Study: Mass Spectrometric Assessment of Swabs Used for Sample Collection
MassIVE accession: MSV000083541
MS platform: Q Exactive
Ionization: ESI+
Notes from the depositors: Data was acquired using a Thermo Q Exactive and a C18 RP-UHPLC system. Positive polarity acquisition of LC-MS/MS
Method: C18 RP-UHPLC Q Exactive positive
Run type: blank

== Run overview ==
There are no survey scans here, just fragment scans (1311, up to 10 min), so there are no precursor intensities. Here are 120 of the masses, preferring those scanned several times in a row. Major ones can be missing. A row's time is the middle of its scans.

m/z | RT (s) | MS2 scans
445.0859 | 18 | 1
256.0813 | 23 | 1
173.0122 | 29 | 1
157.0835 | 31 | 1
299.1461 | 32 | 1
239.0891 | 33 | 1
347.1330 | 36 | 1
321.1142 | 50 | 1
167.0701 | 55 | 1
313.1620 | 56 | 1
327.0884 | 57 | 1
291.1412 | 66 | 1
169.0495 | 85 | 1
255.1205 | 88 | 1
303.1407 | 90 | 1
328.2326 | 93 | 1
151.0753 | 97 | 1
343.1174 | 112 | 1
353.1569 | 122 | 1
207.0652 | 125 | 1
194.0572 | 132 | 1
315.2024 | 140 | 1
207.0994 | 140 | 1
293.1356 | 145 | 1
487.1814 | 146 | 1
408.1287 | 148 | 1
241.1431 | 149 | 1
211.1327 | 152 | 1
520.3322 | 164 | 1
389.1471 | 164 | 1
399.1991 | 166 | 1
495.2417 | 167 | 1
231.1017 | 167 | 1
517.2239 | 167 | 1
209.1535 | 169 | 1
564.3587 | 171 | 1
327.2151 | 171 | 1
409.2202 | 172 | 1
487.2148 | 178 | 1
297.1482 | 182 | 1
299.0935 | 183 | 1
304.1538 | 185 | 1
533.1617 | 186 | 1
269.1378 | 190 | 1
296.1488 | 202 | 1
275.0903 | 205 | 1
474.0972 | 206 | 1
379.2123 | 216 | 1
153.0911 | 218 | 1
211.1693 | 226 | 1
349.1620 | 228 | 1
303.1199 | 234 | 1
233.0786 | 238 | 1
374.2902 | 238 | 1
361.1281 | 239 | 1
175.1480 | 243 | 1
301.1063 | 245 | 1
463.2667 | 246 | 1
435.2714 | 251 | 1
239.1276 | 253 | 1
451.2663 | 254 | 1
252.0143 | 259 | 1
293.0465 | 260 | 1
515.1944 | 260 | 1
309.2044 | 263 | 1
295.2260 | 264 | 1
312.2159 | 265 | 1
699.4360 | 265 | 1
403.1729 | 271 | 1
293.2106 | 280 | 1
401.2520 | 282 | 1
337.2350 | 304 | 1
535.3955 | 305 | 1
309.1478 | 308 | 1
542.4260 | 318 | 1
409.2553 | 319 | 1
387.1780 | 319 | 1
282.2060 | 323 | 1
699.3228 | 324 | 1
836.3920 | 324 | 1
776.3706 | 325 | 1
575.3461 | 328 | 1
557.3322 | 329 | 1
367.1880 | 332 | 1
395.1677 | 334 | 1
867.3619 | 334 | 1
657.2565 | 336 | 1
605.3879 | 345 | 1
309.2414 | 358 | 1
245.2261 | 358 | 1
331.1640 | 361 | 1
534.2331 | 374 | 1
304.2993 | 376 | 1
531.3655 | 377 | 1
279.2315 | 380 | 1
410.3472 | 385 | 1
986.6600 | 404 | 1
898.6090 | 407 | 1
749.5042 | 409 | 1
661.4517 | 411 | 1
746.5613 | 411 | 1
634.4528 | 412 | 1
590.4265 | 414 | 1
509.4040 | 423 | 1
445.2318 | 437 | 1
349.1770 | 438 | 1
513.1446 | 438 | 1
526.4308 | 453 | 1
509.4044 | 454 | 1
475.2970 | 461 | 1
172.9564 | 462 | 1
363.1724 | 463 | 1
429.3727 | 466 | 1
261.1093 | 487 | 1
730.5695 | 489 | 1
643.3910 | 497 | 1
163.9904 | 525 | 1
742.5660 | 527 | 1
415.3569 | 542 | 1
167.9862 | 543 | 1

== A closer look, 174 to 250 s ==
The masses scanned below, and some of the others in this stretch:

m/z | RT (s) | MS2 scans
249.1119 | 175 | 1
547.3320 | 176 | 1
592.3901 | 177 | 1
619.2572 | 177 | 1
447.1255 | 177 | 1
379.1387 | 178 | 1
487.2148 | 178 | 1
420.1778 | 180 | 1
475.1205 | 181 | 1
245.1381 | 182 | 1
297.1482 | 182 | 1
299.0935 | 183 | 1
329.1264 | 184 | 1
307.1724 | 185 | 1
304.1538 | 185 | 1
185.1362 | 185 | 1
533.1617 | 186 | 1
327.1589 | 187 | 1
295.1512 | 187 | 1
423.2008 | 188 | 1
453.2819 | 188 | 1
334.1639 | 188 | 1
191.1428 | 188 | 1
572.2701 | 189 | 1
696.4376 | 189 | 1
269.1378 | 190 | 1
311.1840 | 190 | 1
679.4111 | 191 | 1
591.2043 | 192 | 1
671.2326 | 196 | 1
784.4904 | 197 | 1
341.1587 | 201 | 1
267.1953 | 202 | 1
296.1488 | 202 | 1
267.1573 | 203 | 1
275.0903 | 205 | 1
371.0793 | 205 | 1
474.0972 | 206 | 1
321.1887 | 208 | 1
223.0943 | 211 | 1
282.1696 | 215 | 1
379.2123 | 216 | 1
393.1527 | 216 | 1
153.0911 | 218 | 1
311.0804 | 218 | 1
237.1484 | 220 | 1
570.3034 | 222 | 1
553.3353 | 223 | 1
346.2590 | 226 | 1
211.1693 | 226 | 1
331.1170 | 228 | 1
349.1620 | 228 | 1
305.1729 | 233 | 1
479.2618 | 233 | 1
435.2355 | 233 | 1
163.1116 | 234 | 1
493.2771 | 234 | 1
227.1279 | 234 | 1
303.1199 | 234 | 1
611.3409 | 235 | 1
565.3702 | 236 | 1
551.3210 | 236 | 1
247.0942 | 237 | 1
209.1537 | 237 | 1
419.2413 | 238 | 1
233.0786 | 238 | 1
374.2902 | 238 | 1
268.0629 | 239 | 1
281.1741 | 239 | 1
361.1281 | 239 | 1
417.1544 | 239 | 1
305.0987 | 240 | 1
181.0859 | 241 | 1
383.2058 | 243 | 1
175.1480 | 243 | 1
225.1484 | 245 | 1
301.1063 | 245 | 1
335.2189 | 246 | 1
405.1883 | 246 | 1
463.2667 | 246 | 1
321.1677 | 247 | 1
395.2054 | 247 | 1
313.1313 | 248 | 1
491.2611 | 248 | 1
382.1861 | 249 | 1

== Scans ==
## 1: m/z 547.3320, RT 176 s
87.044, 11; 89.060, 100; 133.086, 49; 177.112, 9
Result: [M+H]+ of C24H50O13; probably dodecaethylene glycol, OCCOCCOCCOCCOCCOCCOCCOCCOCCOCCOCCOCCO or a near isomer.
Candidates for C24H50O13 [M+H]+, with the chance of each:
  dodecaethylene glycol, OCCOCCOCCOCCOCCOCCOCCOCCOCCOCCOCCOCCO: 42%
  none of these: 58%
Fragment ions:
  87.044 C4H7O2+
  89.060 C4H9O2+
  133.086 C6H13O3+
  177.112 C8H17O4+

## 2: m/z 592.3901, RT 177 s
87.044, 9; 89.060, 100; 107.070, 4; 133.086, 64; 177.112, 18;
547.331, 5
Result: C26H58NO13+; most likely C26H54O13 as [M+NH4]+. No structure assigned. Class: Organooxygen compounds.
Candidates for C26H54O13 [M+NH4]+, with the chance of each:
  CCOCCOCCOCCOCCOCCOCCOCCOCCOCCOCCOCCOCCO: 43%
  OCCOCCOCCOCCOCCOCCCCOCCOCCOCCOCCOCCOCCO: 5%
  none of these: 52%
Fragment ions:
  87.044 C4H7O2+
  89.060 C4H9O2+
  107.070 C4H11O3+
  133.086 C6H13O3+
  177.112 C8H17O4+
  547.331 C24H51O13+

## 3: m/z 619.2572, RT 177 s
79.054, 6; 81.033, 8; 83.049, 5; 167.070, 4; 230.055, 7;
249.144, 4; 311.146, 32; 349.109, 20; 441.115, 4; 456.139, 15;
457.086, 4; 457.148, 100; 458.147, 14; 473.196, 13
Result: The ion is C26H44NaO15+. This scan alone may not settle the call.

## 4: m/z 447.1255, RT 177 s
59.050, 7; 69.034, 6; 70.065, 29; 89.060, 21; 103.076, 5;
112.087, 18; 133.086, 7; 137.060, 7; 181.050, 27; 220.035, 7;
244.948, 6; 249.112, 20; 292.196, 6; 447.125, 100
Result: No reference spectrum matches. Candidate ion formulas, none certain: C18H19N6O8+ 0.10. Small ions: 133.086 C6H13O3+, 112.087 C5H10N3+, 103.076 C5H11O2+, 89.060 C4H9O2+, 70.065 C4H8N+, 69.034 C4H5O+, 59.050 C3H7O+.

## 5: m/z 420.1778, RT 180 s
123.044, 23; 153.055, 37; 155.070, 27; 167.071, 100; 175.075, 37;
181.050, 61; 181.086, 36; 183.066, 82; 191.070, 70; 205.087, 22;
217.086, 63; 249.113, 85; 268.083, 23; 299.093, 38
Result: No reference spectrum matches. Candidate ion formulas, none certain: C23H27NNaO5+ 0.19; C18H31NO8P+ 0.15; C19H31ClNO7+ 0.11. Small ions: 167.071 C9H11O3+, 155.070 C8H11O3+, 153.055 C8H9O3+, 123.044 C7H7O2+.

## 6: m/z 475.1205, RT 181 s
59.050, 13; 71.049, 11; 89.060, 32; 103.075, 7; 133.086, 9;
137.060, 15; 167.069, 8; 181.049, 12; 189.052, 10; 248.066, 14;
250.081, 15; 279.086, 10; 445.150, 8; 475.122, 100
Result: Tentative composition C21H24NaO11+.
Candidates for C21H24O11 [M+Na]+, with the chance of each:
  Catechin 3-O-glucose, OCC1OC(OC2Cc3c(O)cc(O)cc3OC2c2ccc(O)c(O)c2)C(O)C(O)C1O: 12%
  Catechin-4-ol 3-O-rhamnopyranoside, CC1OC(OC2C(O)c3c(O)cc(O)cc3OC2c2ccc(O)c(O)c2)C(O)C(O)C1O: 3%
  none of these: 85%
Fragment ions:
  59.050 C3H7O+
  71.049 C4H7O+
  89.060 C4H9O2+
  103.075 C5H11O2+
  133.086 C6H13O3+
  137.060 C8H9O2+
  167.069 C7H12NaO3+
  181.049 C9H9O4+
  189.052 C9H10NaO3+
  248.066 C11H13NaO5+•
  250.081 C11H15NaO5+•
  279.086 C14H15O6+
  475.122 C21H24NaO11+ precursor

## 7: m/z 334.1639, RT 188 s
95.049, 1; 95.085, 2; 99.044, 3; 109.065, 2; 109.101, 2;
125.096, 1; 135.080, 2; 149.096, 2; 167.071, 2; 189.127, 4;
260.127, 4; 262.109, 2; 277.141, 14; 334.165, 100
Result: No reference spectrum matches. No formula scored well. Small ions: 149.096 C10H13O+, 135.080 C9H11O+, 125.096 C8H13O+, 109.101 C8H13+, 109.065 C7H9O+, 99.044 C5H7O2+, 95.085 C7H11+, 95.049 C6H7O+.

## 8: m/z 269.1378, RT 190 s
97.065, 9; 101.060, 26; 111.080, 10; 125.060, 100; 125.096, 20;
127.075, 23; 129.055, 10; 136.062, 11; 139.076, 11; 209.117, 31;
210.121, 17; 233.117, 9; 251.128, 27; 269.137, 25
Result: The ion is C14H21O5+.
Fragment ions:
  97.065 C6H9O+
  101.060 C5H9O2+
  111.080 C7H11O+
  125.060 C7H9O2+
  125.096 C8H13O+
  127.075 C7H11O2+
  129.055 C6H9O3+
  139.076 C8H11O2+
  209.117 C12H17O3+
  233.117 C14H17O3+
  251.128 C14H19O4+
  269.137 C14H21O5+ precursor

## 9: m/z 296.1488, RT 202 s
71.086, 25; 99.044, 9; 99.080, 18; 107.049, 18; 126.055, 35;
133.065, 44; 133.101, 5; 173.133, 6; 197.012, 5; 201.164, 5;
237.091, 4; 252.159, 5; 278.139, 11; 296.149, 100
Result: The ion is C15H22NO5+.
Fragment ions:
  71.086 C5H11+
  99.044 C5H7O2+
  99.080 C6H11O+
  107.049 C7H7O+
  126.055 C6H8NO2+
  133.065 C9H9O+
  133.101 C10H13+
  173.133 C13H17+
  252.159 C14H22NO3+
  278.139 C15H20NO4+
  296.149 C15H22NO5+ precursor

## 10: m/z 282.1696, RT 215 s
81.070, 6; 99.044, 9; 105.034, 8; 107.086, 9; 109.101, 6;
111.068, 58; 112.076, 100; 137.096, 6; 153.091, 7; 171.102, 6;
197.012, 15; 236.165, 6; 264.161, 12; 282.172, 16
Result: The ion is C15H24NO4+.
Fragment ions:
  81.070 C6H9+
  99.044 C5H7O2+
  105.034 C7H5O+
  107.086 C8H11+
  109.101 C8H13+
  112.076 C6H10NO+
  137.096 C9H13O+
  153.091 C9H13O2+
  171.102 C9H15O3+
  236.165 C14H22NO2+
  264.161 C15H22NO3+
  282.172 C15H24NO4+ precursor

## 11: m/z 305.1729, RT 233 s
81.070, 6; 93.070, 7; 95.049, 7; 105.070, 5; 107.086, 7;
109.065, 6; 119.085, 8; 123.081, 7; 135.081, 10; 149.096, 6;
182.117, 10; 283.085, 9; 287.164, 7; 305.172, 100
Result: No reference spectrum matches. No formula scored well. Small ions: 149.096 C10H13O+, 135.081 C9H11O+, 123.081 C8H11O+, 119.085 C9H11+, 109.065 C7H9O+, 107.086 C8H11+, 105.070 C8H9+, 95.049 C6H7O+, 93.070 C7H9+, 81.070 C6H9+.

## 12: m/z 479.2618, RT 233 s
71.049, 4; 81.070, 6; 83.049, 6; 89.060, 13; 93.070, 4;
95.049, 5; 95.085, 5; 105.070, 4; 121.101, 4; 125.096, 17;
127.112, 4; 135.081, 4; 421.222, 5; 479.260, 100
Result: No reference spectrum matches. No formula scored well. Small ions: 127.112 C8H15O+, 125.096 C8H13O+, 121.101 C9H13+, 105.070 C8H9+, 95.085 C7H11+, 95.049 C6H7O+, 93.070 C7H9+, 89.060 C4H9O2+, 83.049 C5H7O+, 81.070 C6H9+, 71.049 C4H7O+.

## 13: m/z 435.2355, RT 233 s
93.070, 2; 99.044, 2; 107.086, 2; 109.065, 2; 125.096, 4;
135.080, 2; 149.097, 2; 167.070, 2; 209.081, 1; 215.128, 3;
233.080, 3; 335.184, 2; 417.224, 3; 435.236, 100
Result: Tentative composition C22H36NaO7+. This scan alone may not settle the call.
Fragment ions:
  93.070 C7H9+
  99.044 C5H7O2+
  107.086 C8H11+
  109.065 C7H9O+
  125.096 C8H13O+
  135.080 C9H11O+
  149.097 C10H13O+
  167.070 C9H11O3+
  209.081 C11H13O4+
  215.128 C11H19O4+
  233.080 C13H13O4+
  335.184 C17H28NaO5+
  417.224 C22H34NaO6+
  435.236 C22H36NaO7+ precursor

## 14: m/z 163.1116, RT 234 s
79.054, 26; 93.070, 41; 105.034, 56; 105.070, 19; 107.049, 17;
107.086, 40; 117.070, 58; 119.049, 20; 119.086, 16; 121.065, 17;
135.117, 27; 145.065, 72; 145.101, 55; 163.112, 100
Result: The ion is C11H15O+.
Fragment ions:
  79.054 C6H7+
  93.070 C7H9+
  105.034 C7H5O+
  105.070 C8H9+
  107.049 C7H7O+
  107.086 C8H11+
  117.070 C9H9+
  119.049 C8H7O+
  119.086 C9H11+
  121.065 C8H9O+
  135.117 C10H15+
  145.101 C11H13+
  163.112 C11H15O+ precursor

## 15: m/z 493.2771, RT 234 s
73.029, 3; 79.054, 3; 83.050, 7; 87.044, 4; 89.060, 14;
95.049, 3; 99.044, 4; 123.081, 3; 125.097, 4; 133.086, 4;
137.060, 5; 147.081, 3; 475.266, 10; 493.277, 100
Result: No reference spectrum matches. Candidate ion formulas, none certain: C25H42NaO8+ 0.40; C22H41N2O10+ 0.09. Precursor loses H2O to 475.266. Small ions: 137.060 C8H9O2+, 133.086 C6H13O3+, 125.097 C8H13O+, 123.081 C8H11O+, 95.049 C6H7O+, 89.060 C4H9O2+, 87.044 C4H7O2+, 83.050 C5H7O+, 79.054 C6H7+, 73.029 C3H5O2+.

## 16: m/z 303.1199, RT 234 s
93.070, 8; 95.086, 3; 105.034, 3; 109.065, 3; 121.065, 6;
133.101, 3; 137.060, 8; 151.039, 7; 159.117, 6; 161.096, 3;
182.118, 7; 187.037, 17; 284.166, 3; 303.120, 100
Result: C15H20NaO5+; most likely C15H20O5 as [M+Na]+. No structure assigned.
Fragment ions:
  93.070 C7H9+
  95.086 C7H11+
  105.034 C7H5O+
  109.065 C7H9O+
  121.065 C8H9O+
  133.101 C10H13+
  137.060 C8H9O2+
  151.039 C8H7O3+
  159.117 C12H15+
  161.096 C11H13O+
  187.037 C9H8NaO3+
  303.120 C15H20NaO5+ precursor

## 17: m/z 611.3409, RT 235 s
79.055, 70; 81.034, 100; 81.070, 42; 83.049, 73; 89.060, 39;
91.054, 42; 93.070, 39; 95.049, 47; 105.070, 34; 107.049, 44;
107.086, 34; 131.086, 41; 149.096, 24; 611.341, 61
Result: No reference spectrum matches. Candidate ion formulas, none certain: C32H51O11+ 0.61. Assuming C32H51O11+: peaks explained: 149.096 C10H13O+, 131.086 C10H11+, 107.086 C8H11+, 107.049 C7H7O+, 105.070 C8H9+, 95.049 C6H7O+, 93.070 C7H9+, 91.054 C7H7+, 89.060 C4H9O2+, 83.049 C5H7O+, 81.070 C6H9+, 81.034 C5H5O+, 79.055 C6H7+.

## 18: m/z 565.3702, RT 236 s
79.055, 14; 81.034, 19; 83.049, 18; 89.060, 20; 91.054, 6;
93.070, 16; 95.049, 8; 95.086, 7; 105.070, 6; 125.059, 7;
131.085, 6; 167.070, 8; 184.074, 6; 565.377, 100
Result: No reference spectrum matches. Candidate ion formulas, none certain: C30H54NaO8+ 0.20; C27H53N2O10+ 0.08. Small ions: 131.085 C10H11+, 125.059 C7H9O2+, 105.070 C8H9+, 95.086 C7H11+, 95.049 C6H7O+, 93.070 C7H9+, 91.054 C7H7+, 89.060 C4H9O2+, 83.049 C5H7O+, 81.034 C5H5O+, 79.055 C6H7+.

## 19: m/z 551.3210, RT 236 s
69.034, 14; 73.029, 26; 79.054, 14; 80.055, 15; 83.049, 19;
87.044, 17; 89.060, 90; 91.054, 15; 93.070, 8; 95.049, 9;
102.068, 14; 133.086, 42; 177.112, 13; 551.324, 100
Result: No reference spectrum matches. Candidate ion formulas, none certain: C30H47O9+ 0.81. Assuming C30H47O9+: assigned ions: 177.112 C8H17O4+, 133.086 C6H13O3+, 95.049 C6H7O+, 93.070 C7H9+, 91.054 C7H7+, 89.060 C4H9O2+, 87.044 C4H7O2+, 83.049 C5H7O+, 79.054 C6H7+, 73.029 C3H5O2+, 69.034 C4H5O+.

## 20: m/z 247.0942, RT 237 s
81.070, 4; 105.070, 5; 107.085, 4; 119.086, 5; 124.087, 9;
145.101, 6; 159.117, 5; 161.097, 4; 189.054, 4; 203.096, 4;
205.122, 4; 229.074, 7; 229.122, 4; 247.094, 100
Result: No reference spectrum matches. No formula scored well. Small ions: 145.101 C11H13+, 124.087 C6H10N3+, 119.086 C9H11+, 107.085 C8H11+, 105.070 C8H9+, 81.070 C6H9+.

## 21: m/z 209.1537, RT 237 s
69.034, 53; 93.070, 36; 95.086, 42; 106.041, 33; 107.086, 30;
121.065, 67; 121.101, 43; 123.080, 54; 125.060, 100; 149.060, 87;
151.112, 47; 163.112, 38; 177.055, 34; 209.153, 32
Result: C13H21O2+; most likely C13H20O2 as [M+H]+. No structure assigned.
Fragment ions:
  69.034 C4H5O+
  93.070 C7H9+
  95.086 C7H11+
  106.041 C7H6O+•
  107.086 C8H11+
  121.065 C8H9O+
  121.101 C9H13+
  123.080 C8H11O+
  125.060 C7H9O2+
  151.112 C10H15O+
  163.112 C11H15O+
  209.153 C13H21O2+ precursor

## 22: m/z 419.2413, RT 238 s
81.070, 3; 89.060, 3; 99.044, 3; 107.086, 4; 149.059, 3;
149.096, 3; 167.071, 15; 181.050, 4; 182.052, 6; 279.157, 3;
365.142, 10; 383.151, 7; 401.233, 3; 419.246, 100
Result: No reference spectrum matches. No formula scored well. Small ions: 167.071 C9H11O3+, 149.096 C10H13O+, 107.086 C8H11+, 99.044 C5H7O2+, 89.060 C4H9O2+, 81.070 C6H9+.

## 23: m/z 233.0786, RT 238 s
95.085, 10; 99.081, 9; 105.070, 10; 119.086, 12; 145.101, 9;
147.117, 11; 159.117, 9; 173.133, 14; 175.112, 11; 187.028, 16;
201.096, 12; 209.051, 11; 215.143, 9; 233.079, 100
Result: C11H14NaO4+; most likely C11H14O4 as [M+Na]+. No structure assigned.

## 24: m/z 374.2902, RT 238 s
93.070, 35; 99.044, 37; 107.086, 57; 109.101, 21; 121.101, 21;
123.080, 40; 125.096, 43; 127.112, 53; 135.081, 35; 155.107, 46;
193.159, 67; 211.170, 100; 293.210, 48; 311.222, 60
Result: Tentative composition C20H40NO5+. The call may need more than this one scan.
Fragment ions:
  93.070 C7H9+
  99.044 C5H7O2+
  107.086 C8H11+
  109.101 C8H13+
  121.101 C9H13+
  123.080 C8H11O+
  125.096 C8H13O+
  127.112 C8H15O+
  135.081 C9H11O+
  155.107 C9H15O2+
  193.159 C13H21O+
  211.170 C13H23O2+
  293.210 C18H29O3+
  311.222 C18H31O4+

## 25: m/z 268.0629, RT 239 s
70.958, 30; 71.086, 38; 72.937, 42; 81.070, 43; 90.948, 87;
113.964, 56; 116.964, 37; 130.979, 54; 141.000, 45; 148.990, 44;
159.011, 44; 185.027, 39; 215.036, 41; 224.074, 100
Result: Probably not a sample metabolite as such: iron adduct ion, FeC11H18NO3+.

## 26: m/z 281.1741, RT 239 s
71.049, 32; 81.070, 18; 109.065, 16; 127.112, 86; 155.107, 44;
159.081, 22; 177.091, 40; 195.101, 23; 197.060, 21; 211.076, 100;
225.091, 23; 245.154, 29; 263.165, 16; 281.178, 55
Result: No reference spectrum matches. No formula scored well. Precursor loses H2O to 263.165, 2 H2O to 245.154. Small ions: 155.107 C9H15O2+, 127.112 C8H15O+, 109.065 C7H9O+, 81.070 C6H9+, 71.049 C4H7O+.

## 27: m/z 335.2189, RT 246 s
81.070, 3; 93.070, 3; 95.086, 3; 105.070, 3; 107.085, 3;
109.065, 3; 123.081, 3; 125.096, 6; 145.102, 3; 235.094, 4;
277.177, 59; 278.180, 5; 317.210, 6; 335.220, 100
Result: C18H32NaO4+; most likely C18H32O4 as [M+Na]+. No structure assigned. This scan alone may not settle the call.
Fragment ions:
  81.070 C6H9+
  93.070 C7H9+
  95.086 C7H11+
  105.070 C8H9+
  107.085 C8H11+
  109.065 C7H9O+
  123.081 C8H11O+
  125.096 C8H13O+
  145.102 C11H13+
  235.094 C11H16NaO4+
  277.177 C15H26NaO3+
  317.210 C18H30NaO3+
  335.220 C18H32NaO4+ precursor

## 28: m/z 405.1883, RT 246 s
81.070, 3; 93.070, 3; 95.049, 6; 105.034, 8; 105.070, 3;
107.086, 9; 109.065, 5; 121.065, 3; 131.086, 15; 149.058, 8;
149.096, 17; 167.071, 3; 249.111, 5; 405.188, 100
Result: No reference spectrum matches. No formula scored well. Small ions: 167.071 C9H11O3+, 149.096 C10H13O+, 131.086 C10H11+, 121.065 C8H9O+, 109.065 C7H9O+, 107.086 C8H11+, 105.070 C8H9+, 95.049 C6H7O+, 93.070 C7H9+, 81.070 C6H9+.

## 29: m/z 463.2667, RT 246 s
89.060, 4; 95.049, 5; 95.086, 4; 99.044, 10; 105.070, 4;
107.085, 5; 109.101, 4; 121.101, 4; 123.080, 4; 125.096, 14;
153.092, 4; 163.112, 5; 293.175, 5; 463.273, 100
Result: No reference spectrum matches. Candidate ion formulas, none certain: C26H39O7+ 0.15; C24H40NaO7+ 0.10. Small ions: 163.112 C11H15O+, 125.096 C8H13O+, 123.080 C8H11O+, 121.101 C9H13+, 109.101 C8H13+, 107.085 C8H11+, 105.070 C8H9+, 99.044 C5H7O2+, 95.086 C7H11+, 95.049 C6H7O+, 89.060 C4H9O2+.

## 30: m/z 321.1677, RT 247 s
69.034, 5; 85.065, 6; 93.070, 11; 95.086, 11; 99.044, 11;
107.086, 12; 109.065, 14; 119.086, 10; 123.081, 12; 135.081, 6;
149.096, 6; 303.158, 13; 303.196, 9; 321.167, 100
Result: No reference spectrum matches. No formula scored well. Precursor loses H2O to 303.158. Small ions: 149.096 C10H13O+, 135.081 C9H11O+, 123.081 C8H11O+, 119.086 C9H11+, 109.065 C7H9O+, 107.086 C8H11+, 99.044 C5H7O2+, 95.086 C7H11+, 93.070 C7H9+, 85.065 C5H9O+, 69.034 C4H5O+.

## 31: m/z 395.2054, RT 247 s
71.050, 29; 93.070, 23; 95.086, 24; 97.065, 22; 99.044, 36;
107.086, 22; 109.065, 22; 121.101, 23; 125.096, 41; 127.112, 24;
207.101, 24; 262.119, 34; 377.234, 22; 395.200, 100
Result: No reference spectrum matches. No formula scored well. Small ions: 127.112 C8H15O+, 125.096 C8H13O+, 121.101 C9H13+, 109.065 C7H9O+, 107.086 C8H11+, 99.044 C5H7O2+, 97.065 C6H9O+, 95.086 C7H11+, 93.070 C7H9+, 71.050 C4H7O+.

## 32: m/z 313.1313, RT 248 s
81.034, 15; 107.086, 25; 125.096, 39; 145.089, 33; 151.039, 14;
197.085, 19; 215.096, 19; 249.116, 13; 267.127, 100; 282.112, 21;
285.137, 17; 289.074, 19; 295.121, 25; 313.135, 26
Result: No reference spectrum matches. Candidate ion formulas, none certain: C15H22ClN2O3+ 0.25. Precursor loses H2O to 295.121, CO to 285.137, CH2O2 to 267.127, CH2O2 + H2O to 249.116. Small ions: 125.096 C8H13O+, 107.086 C8H11+, 81.034 C5H5O+.

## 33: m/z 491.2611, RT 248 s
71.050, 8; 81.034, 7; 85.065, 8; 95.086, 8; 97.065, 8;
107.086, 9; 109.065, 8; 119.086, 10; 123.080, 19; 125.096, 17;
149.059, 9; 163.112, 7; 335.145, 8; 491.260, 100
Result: Tentative composition C25H40NaO8+.
Fragment ions:
  71.050 C4H7O+
  81.034 C5H5O+
  85.065 C5H9O+
  95.086 C7H11+
  97.065 C6H9O+
  107.086 C8H11+
  109.065 C7H9O+
  119.086 C9H11+
  123.080 C8H11O+
  125.096 C8H13O+
  149.059 C9H9O2+
  163.112 C11H15O+
  335.145 C16H24NaO6+
  491.260 C25H40NaO8+ precursor

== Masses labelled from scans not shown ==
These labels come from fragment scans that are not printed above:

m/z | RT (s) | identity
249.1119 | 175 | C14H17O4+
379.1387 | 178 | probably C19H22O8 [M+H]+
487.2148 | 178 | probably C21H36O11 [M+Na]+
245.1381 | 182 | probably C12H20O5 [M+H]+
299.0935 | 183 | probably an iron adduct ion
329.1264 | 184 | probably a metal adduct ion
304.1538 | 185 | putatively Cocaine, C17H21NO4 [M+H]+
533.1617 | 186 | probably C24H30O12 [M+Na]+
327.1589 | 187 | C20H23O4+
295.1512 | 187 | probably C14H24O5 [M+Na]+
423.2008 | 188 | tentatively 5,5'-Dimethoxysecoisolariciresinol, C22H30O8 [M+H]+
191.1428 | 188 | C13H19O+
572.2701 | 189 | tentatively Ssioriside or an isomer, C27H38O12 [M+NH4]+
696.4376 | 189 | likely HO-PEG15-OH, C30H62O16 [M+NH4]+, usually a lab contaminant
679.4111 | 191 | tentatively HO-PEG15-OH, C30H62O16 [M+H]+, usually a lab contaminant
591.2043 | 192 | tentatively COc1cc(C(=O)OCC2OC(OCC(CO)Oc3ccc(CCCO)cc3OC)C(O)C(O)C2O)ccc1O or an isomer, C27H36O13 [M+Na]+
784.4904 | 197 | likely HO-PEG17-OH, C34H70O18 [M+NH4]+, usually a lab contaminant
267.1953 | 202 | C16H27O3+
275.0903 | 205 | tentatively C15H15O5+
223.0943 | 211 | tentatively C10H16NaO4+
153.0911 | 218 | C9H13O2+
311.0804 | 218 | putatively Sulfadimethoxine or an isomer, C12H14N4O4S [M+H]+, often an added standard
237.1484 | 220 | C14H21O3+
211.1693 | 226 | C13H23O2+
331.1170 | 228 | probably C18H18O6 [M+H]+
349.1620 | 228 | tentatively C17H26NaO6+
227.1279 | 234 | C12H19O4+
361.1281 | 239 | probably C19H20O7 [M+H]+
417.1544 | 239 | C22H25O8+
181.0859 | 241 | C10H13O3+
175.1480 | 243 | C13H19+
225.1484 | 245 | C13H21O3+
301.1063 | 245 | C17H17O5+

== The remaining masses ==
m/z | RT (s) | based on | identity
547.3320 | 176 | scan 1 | likely dodecaethylene glycol or an isomer, C24H50O13 [M+H]+, usually a lab contaminant
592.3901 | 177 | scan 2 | probably C26H54O13 [M+NH4]+, in a PEG-type series, so probably a contaminant
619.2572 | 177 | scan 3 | probably C26H44NaO15+
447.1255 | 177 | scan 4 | not assigned
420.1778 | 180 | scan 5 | not assigned
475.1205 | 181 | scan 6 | tentatively C21H24NaO11+
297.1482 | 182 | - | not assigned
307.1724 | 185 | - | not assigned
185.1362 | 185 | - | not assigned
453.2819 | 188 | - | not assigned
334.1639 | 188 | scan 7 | not assigned
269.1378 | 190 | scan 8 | C14H21O5+
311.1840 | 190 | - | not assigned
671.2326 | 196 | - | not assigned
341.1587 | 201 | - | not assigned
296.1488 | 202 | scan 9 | C15H22NO5+
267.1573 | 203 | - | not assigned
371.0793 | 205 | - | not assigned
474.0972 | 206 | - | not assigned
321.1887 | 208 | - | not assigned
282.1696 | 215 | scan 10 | C15H24NO4+
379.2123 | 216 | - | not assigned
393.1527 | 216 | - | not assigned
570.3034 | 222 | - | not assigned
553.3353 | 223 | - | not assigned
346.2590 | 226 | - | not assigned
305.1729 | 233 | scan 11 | not assigned
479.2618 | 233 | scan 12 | not assigned
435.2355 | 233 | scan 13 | tentatively C22H36NaO7+
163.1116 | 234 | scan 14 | C11H15O+
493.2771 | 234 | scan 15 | not assigned
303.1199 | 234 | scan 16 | probably C15H20O5 [M+Na]+
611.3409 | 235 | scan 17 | not assigned
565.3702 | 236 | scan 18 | not assigned
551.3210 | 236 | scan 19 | not assigned
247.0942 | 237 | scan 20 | not assigned
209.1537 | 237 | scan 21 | probably C13H20O2 [M+H]+
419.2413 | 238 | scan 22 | not assigned
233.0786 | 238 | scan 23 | probably C11H14O4 [M+Na]+
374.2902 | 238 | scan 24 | tentatively C20H40NO5+
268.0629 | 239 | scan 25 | probably an iron adduct ion
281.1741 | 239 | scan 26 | not assigned
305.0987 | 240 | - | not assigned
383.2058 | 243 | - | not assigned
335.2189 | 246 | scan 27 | probably C18H32O4 [M+Na]+
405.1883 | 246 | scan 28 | not assigned
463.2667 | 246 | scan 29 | not assigned
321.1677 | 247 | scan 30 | not assigned
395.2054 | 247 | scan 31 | not assigned
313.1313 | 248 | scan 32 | not assigned
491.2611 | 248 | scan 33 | tentatively C25H40NaO8+
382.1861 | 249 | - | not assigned